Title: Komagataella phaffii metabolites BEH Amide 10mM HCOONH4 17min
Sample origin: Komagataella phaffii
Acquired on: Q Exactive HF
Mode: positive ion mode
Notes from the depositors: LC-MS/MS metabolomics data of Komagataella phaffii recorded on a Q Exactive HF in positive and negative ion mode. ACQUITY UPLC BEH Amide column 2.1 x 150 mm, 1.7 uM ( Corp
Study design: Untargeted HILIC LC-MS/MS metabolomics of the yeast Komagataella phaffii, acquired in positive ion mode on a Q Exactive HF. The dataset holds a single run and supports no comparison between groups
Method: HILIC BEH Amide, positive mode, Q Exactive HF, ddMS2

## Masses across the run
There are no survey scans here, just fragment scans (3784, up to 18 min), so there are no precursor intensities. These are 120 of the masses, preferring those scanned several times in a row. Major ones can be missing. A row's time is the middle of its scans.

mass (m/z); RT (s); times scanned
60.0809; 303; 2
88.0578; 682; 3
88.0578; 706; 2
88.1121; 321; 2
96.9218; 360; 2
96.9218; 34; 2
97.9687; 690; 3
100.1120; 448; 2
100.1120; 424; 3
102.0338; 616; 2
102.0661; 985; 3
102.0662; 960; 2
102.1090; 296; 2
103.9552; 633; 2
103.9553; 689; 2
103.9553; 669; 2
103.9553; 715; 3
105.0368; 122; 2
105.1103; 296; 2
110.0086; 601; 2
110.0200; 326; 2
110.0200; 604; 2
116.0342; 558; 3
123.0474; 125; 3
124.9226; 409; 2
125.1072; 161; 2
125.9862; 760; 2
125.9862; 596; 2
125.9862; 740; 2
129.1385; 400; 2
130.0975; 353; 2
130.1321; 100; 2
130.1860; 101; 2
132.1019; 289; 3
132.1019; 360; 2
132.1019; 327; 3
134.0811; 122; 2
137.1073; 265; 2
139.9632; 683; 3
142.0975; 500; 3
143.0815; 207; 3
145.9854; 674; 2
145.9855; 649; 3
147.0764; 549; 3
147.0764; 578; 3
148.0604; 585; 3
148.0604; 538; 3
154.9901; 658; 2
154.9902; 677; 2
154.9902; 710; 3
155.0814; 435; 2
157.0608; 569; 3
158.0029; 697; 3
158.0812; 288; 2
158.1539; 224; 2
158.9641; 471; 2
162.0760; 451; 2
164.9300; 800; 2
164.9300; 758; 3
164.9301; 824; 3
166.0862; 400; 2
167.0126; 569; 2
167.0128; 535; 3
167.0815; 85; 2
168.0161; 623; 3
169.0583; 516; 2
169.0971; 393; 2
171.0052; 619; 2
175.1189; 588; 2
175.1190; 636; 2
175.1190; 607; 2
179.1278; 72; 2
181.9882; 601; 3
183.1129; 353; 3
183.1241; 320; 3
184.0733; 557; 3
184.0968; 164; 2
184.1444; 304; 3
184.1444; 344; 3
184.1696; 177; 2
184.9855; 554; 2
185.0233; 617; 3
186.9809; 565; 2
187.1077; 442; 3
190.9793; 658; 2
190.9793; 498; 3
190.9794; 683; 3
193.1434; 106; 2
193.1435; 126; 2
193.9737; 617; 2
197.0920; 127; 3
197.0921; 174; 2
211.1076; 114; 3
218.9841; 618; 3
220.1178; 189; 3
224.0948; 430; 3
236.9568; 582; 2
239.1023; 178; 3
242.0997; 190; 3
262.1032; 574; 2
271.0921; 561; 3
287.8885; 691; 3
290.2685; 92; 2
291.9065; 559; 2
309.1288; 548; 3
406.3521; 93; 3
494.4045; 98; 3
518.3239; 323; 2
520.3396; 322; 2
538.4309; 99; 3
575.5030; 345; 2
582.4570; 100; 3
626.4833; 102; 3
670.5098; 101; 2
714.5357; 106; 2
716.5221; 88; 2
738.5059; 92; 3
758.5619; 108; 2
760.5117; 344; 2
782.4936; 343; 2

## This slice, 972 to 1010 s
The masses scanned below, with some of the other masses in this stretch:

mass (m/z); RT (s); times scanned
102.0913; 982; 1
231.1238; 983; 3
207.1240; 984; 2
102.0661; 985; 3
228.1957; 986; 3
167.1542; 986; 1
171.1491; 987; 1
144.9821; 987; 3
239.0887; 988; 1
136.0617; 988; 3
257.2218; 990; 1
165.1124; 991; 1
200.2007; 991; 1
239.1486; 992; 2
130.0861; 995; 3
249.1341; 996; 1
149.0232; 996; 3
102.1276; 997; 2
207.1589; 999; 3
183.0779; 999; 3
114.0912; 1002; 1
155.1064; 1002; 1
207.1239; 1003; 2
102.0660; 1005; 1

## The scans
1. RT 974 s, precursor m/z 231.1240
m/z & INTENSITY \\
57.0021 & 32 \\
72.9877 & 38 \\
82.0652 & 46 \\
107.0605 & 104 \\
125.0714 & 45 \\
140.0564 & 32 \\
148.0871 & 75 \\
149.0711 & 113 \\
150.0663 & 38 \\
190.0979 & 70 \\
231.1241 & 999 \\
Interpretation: Ion formula C12H15N4O+; adduct and structure open. Confidence 1.00.
Peak formulas, by exact mass:
  82.0652 = C5H8N+
  107.0605 = C6H7N2+
  125.0714 = C6H9N2O+
  148.0871 = C8H10N3+
  149.0711 = C8H9N2O+
  150.0663 = C7H8N3O+
  190.0979 = C10H12N3O+
  231.1241 = C12H15N4O+ (precursor)

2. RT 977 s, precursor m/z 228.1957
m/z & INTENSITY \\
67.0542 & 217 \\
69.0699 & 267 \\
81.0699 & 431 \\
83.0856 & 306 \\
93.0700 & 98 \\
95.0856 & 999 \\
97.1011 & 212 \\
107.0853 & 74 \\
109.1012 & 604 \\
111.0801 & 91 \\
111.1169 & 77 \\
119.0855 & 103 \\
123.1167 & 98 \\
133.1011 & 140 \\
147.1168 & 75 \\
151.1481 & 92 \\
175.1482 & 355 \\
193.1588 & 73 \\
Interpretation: Ion formula C13H26NO2+; adduct and structure open. Confidence 1.00. Likely class: Fatty Acyls.
Peak formulas, by exact mass:
  67.0542 = C5H7+
  69.0699 = C5H9+
  81.0699 = C6H9+
  83.0856 = C6H11+
  93.0700 = C7H9+
  95.0856 = C7H11+
  97.1011 = C7H13+
  107.0853 = C8H11+
  109.1012 = C8H13+
  111.0801 = C7H11O+
  111.1169 = C8H15+
  119.0855 = C9H11+
  123.1167 = C9H15+
  133.1011 = C10H13+
  147.1168 = C11H15+
  151.1481 = C11H19+
  175.1482 = C13H19+
  193.1588 = C13H21O+

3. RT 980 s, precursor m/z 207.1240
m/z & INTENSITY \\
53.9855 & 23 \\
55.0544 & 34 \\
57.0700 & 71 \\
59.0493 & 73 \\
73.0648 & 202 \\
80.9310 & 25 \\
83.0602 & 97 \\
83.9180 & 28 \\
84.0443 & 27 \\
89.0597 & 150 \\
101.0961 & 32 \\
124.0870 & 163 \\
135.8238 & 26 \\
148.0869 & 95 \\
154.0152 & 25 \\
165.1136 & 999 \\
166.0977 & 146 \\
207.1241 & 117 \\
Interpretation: Ion formula C10H15N4O+; adduct and structure open. Confidence 0.99.
Peak formulas, by exact mass:
  57.0700 = C4H9+
  59.0493 = C3H7O+
  73.0648 = C4H9O+
  83.0602 = C4H7N2+
  124.0870 = C6H10N3+
  148.0869 = C8H10N3+
  165.1136 = C8H13N4+
  166.0977 = C8H12N3O+
  207.1241 = C10H15N4O+ (precursor)

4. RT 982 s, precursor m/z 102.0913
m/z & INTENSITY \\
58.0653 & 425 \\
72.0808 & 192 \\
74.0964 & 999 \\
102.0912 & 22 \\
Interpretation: Ion formula C5H12NO+; adduct and structure open. Confidence 0.94.
Peak formulas, by exact mass:
  58.0653 = C3H8N+
  72.0808 = C4H10N+
  74.0964 = C4H12N+
  102.0912 = C5H12NO+ (precursor)

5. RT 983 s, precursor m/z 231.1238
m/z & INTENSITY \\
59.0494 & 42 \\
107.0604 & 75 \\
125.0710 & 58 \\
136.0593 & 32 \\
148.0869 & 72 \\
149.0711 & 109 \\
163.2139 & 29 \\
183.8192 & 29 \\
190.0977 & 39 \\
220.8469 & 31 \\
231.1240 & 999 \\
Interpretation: Ion formula C12H15N4O+; adduct and structure open. Confidence 0.99.
Peak formulas, by exact mass:
  59.0494 = C3H7O+
  107.0604 = C6H7N2+
  125.0710 = C6H9N2O+
  148.0869 = C8H10N3+
  149.0711 = C8H9N2O+
  190.0977 = C10H12N3O+
  231.1240 = C12H15N4O+ (precursor)

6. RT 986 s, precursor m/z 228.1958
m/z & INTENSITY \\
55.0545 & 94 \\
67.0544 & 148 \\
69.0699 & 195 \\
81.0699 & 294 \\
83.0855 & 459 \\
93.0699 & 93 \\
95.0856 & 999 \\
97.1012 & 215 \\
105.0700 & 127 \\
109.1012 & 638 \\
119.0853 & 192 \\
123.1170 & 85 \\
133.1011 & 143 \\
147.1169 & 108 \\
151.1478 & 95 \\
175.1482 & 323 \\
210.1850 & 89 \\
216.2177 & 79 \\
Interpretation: Ion formula C13H26NO2+; adduct and structure open. Confidence 1.00.
Peak formulas, by exact mass:
  55.0545 = C4H7+
  67.0544 = C5H7+
  69.0699 = C5H9+
  81.0699 = C6H9+
  83.0855 = C6H11+
  93.0699 = C7H9+
  95.0856 = C7H11+
  97.1012 = C7H13+
  105.0700 = C8H9+
  109.1012 = C8H13+
  119.0853 = C9H11+
  123.1170 = C9H15+
  133.1011 = C10H13+
  147.1169 = C11H15+
  151.1478 = C11H19+
  175.1482 = C13H19+
  210.1850 = C13H24NO+

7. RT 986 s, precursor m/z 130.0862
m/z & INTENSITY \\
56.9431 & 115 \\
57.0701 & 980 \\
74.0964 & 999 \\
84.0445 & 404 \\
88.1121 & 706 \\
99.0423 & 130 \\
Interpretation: Likely formula C6H11NO2 ([M+H]+, ion C6H12NO2+). Confidence 0.85.
Peak formulas, by exact mass:
  57.0701 = C4H9+
  74.0964 = C4H12N+
  84.0445 = C4H6NO+

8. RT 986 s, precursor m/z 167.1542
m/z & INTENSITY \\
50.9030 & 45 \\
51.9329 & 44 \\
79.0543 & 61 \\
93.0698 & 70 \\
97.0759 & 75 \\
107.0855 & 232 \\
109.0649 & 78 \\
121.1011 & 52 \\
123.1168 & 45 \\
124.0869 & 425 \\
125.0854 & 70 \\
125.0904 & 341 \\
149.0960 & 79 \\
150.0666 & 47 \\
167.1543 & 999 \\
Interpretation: Best ion formula, uncertain: C10H19N2+. This spectrum alone may not be enough to confirm it.

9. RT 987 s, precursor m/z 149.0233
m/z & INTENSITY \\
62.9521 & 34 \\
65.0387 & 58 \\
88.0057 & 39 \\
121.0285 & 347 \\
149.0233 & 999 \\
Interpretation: Ion formula C8H5O3+; adduct and structure open. Confidence 0.99.
Peak formulas, by exact mass:
  65.0387 = C5H5+
  121.0285 = C7H5O2+
  149.0233 = C8H5O3+ (precursor)

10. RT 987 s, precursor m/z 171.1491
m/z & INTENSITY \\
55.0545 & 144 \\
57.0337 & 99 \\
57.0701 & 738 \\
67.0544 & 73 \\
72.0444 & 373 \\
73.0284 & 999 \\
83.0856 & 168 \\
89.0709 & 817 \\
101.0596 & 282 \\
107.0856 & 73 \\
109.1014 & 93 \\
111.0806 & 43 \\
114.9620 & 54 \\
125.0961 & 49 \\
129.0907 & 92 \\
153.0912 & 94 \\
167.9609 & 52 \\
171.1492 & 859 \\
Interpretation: Likely formula C9H18N2O ([M+H]+, ion C9H19N2O+). Confidence 0.98.
Peak formulas, by exact mass:
  55.0545 = C4H7+
  57.0337 = C3H5O+
  57.0701 = C4H9+
  67.0544 = C5H7+
  72.0444 = C3H6NO+
  83.0856 = C6H11+
  89.0709 = C3H9N2O+
  107.0856 = C8H11+
  109.1014 = C8H13+
  111.0806 = C7H11O+
  125.0961 = C8H13O+
  171.1492 = C9H19N2O+ (precursor)
Ranked candidates for C9H18N2O [M+H]+:
  3-Cyclohexyl-1,1-dimethylurea, CN(C)C(=O)NC1CCCCC1 (27%)
  N,N,4,4,6-pentamethyl-5,6-dihydro-1,3-oxazin-2-amine, CC1CC(C)(C)N=C(N(C)C)O1 (5%)
  something else (68%)

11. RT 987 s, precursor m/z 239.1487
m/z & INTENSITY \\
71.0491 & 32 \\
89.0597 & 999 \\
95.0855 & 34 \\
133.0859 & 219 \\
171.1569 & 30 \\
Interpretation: Tentatively pentaethylene glycol, OCCOCCOCCOCCOCCO (C10H22O6, [M+H]+). Confidence 0.60.
Peak formulas, by exact mass:
  89.0597 = C4H9O2+
  133.0859 = C6H13O3+
Ranked candidates for C10H22O6 [M+H]+:
  pentaethylene glycol, OCCOCCOCCOCCOCCO (60%)
  something else (40%)

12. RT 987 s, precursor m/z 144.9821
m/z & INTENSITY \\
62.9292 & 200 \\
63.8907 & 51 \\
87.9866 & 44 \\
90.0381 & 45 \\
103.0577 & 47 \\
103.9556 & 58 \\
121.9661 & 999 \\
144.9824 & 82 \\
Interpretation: Reads as inorganic or metal-containing ion. Confidence 0.80.

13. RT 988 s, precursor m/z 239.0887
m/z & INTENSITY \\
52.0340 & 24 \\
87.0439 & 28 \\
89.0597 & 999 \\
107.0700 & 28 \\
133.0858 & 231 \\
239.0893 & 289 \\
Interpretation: Tentatively Lactone G (AA-DEG), O=C1CCCCC(=O)OCCOCCO1 (C10H16O5, [M+Na]+). Another ion of the same compound would help confirm this. Confidence 0.58.
Peak formulas, by exact mass:
  89.0597 = C4H9O2+
  133.0858 = C6H13O3+
  239.0893 = C10H16NaO5+ (precursor)

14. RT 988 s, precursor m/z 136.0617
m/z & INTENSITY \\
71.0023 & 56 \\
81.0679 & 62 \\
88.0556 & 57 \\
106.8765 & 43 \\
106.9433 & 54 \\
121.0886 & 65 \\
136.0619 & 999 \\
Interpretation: Best ion formula, uncertain: C5H6N5+.

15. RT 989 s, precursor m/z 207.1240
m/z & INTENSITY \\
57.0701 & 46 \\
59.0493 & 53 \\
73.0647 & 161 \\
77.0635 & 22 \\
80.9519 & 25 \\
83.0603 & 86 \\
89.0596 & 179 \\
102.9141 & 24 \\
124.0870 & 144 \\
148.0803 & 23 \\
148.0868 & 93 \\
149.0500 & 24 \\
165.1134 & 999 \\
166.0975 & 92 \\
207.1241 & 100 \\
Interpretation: Ion formula C10H15N4O+; adduct and structure open. Confidence 0.99.
Peak formulas, by exact mass:
  57.0701 = C4H9+
  59.0493 = C3H7O+
  73.0647 = C4H9O+
  83.0603 = C4H7N2+
  124.0870 = C6H10N3+
  148.0868 = C8H10N3+
  165.1134 = C8H13N4+
  166.0975 = C8H12N3O+
  207.1241 = C10H15N4O+ (precursor)

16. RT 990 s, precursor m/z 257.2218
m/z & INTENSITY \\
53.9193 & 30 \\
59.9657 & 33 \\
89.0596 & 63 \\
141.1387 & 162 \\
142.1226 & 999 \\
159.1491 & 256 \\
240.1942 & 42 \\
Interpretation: Likely formula C14H28N2O2 ([M+H]+, ion C14H29N2O2+). Confidence 0.97. Likely class: Fatty Acyls.
Peak formulas, by exact mass:
  141.1387 = C8H17N2+
  142.1226 = C8H16NO+
  159.1491 = C8H19N2O+
Ranked candidates for C14H28N2O2 [M+H]+:
  N-[2-(hexanoylamino)ethyl]hexanamide, CCCCCC(=O)NCCNC(=O)CCCCC (25%)
  2-ethyl-N-[2-(2-ethylbutanoylamino)ethyl]butanamide, CCC(CC)C(=O)NCCNC(=O)C(CC)CC (6%)
  something else (69%)

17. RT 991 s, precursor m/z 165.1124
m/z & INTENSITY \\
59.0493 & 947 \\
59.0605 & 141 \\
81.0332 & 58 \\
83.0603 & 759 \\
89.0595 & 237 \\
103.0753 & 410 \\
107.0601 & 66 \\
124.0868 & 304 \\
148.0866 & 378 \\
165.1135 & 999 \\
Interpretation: Ion formula C7H17O4+; adduct and structure open. Confidence 0.98. Likely class: Organooxygen compounds.
Peak formulas, by exact mass:
  59.0493 = C3H7O+
  81.0332 = C5H5O+
  89.0595 = C4H9O2+
  103.0753 = C5H11O2+
  165.1135 = C7H17O4+ (precursor)

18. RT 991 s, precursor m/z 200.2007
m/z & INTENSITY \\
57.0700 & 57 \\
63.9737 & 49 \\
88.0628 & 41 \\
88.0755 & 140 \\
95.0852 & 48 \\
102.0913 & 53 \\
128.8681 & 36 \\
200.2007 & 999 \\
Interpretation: Likely formula C12H25NO ([M+H]+, ion C12H26NO+). Confidence 0.99.
Peak formulas, by exact mass:
  57.0700 = C4H9+
  88.0755 = C4H10NO+
  95.0852 = C7H11+
  102.0913 = C5H12NO+
  200.2007 = C12H26NO+ (precursor)
Ranked candidates for C12H25NO [M+H]+:
  Dodecanamide, CCCCCCCCCCCC(N)=O (49%)
  something else (51%)

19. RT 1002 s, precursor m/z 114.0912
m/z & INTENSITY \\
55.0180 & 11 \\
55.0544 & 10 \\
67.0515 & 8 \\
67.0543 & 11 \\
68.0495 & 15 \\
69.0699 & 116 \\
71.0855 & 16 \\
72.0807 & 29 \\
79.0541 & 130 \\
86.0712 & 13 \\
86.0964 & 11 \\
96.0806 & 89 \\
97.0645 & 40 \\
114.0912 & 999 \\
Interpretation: Ion formula C6H12NO+; adduct and structure open. Confidence 1.00.
Peak formulas, by exact mass:
  55.0180 = C3H3O+
  55.0544 = C4H7+
  67.0543 = C5H7+
  68.0495 = C4H6N+
  69.0699 = C5H9+
  71.0855 = C5H11+
  72.0807 = C4H10N+
  79.0541 = C6H7+
  86.0964 = C5H12N+
  96.0806 = C6H10N+
  97.0645 = C6H9O+
  114.0912 = C6H12NO+ (precursor)

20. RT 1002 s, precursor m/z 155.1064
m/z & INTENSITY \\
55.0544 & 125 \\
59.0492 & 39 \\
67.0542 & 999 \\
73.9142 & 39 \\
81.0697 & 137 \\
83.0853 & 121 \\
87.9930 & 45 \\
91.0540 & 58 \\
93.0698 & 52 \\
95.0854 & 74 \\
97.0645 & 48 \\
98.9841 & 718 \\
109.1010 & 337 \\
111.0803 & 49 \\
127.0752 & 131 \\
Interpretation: Likely formula C9H14O2 ([M+H]+, ion C9H15O2+). Confidence 0.95.
Peak formulas, by exact mass:
  55.0544 = C4H7+
  67.0542 = C5H7+
  81.0697 = C6H9+
  83.0853 = C6H11+
  91.0540 = C7H7+
  93.0698 = C7H9+
  95.0854 = C7H11+
  97.0645 = C6H9O+
  109.1010 = C8H13+
  111.0803 = C7H11O+
  127.0752 = C7H11O2+

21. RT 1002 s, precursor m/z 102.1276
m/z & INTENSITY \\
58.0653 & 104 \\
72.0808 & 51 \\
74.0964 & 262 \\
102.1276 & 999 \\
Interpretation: Likely formula C6H15N ([M+H]+, ion C6H16N+). Confidence 0.92. Likely class: Organonitrogen compounds.
Peak formulas, by exact mass:
  58.0653 = C3H8N+
  72.0808 = C4H10N+
  74.0964 = C4H12N+
  102.1276 = C6H16N+ (precursor)
Ranked candidates for C6H15N [M+H]+:
  Triethylamine, CCN(CC)CC (45%)
  something else (55%)

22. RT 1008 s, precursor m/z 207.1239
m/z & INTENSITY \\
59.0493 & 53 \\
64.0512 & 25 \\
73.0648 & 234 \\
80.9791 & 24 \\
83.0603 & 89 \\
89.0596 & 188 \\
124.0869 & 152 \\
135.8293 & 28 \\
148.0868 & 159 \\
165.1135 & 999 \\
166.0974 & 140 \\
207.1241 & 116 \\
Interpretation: Ion formula C10H15N4O+; adduct and structure open. Confidence 0.99.
Peak formulas, by exact mass:
  59.0493 = C3H7O+
  73.0648 = C4H9O+
  83.0603 = C4H7N2+
  124.0869 = C6H10N3+
  148.0868 = C8H10N3+
  165.1135 = C8H13N4+
  166.0974 = C8H12N3O+
  207.1241 = C10H15N4O+ (precursor)

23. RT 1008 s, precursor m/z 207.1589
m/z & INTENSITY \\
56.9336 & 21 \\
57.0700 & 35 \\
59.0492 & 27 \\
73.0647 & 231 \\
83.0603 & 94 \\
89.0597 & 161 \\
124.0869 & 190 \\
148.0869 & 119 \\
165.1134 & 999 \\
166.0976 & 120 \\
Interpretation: Likely formula C10H22O4 ([M+H]+, ion C10H23O4+).

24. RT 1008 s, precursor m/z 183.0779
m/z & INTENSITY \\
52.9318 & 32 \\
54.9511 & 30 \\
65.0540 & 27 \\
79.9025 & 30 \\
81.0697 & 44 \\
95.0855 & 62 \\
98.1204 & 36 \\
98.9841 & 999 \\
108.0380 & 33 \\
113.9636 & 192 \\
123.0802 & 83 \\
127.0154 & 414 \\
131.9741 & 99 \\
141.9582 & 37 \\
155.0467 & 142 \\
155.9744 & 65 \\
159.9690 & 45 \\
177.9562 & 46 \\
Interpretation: [M+H]+ of C6H15O4P; probably Triethyl phosphate, CCOP(=O)(OCC)OCC or a near isomer. Confidence 0.82. Likely class: Organic phosphoric acids and derivatives.
Peak formulas, by exact mass:
  81.0697 = C6H9+
  98.9841 = H4O4P+
  127.0154 = C2H8O4P+
  155.0467 = C4H12O4P+
Ranked candidates for C6H15O4P [M+H]+:
  Triethyl phosphate, CCOP(=O)(OCC)OCC (48%)
  something else (52%)

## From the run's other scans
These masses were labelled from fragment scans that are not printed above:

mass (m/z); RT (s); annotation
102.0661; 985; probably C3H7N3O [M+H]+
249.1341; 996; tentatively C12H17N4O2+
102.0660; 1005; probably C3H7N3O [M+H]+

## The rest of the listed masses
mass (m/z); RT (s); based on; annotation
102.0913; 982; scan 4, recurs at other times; C5H12NO+ (perhaps background, or a peak's tail)
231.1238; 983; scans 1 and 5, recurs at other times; C12H15N4O+ (perhaps background, or a peak's tail)
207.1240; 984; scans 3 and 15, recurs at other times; C10H15N4O+ (perhaps background, or a peak's tail)
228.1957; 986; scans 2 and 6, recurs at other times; C13H26NO2+ (perhaps background, or a peak's tail)
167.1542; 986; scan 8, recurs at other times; tentatively C10H19N2+ (perhaps background, or a peak's tail)
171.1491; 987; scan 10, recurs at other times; probably C9H18N2O [M+H]+ (perhaps background, or a peak's tail)
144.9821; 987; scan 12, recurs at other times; probably an inorganic or metal-containing ion (perhaps background, or a peak's tail)
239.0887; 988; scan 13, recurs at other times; tentatively Lactone G (AA-DEG), C10H16O5 [M+Na]+, usually a lab contaminant (perhaps background, or a peak's tail)
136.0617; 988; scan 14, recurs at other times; tentatively C5H6N5+ (perhaps background, or a peak's tail)
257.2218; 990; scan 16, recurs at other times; probably C14H28N2O2 [M+H]+ (perhaps background, or a peak's tail)
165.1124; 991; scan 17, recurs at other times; C7H17O4+ (perhaps background, or a peak's tail)
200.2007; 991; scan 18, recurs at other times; probably C12H25NO [M+H]+ (perhaps background, or a peak's tail)
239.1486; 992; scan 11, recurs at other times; tentatively pentaethylene glycol, C10H22O6 [M+H]+, usually a lab contaminant (perhaps background, or a peak's tail)
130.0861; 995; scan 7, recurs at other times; probably C6H11NO2 [M+H]+ (perhaps background, or a peak's tail)
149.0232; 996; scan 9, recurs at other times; C8H5O3+ (perhaps background, or a peak's tail)
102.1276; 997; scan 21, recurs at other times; probably C6H15N [M+H]+ (perhaps background, or a peak's tail)
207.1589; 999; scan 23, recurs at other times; probably C10H22O4 [M+H]+ (perhaps background, or a peak's tail)
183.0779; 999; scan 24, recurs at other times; likely Triethyl phosphate or an isomer, C6H15O4P [M+H]+, usually a lab contaminant (perhaps background, or a peak's tail)
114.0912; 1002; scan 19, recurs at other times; C6H12NO+ (perhaps background, or a peak's tail)
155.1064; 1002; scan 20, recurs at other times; probably C9H14O2 [M+H]+ (perhaps background, or a peak's tail)
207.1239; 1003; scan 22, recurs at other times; C10H15N4O+ (perhaps background, or a peak's tail)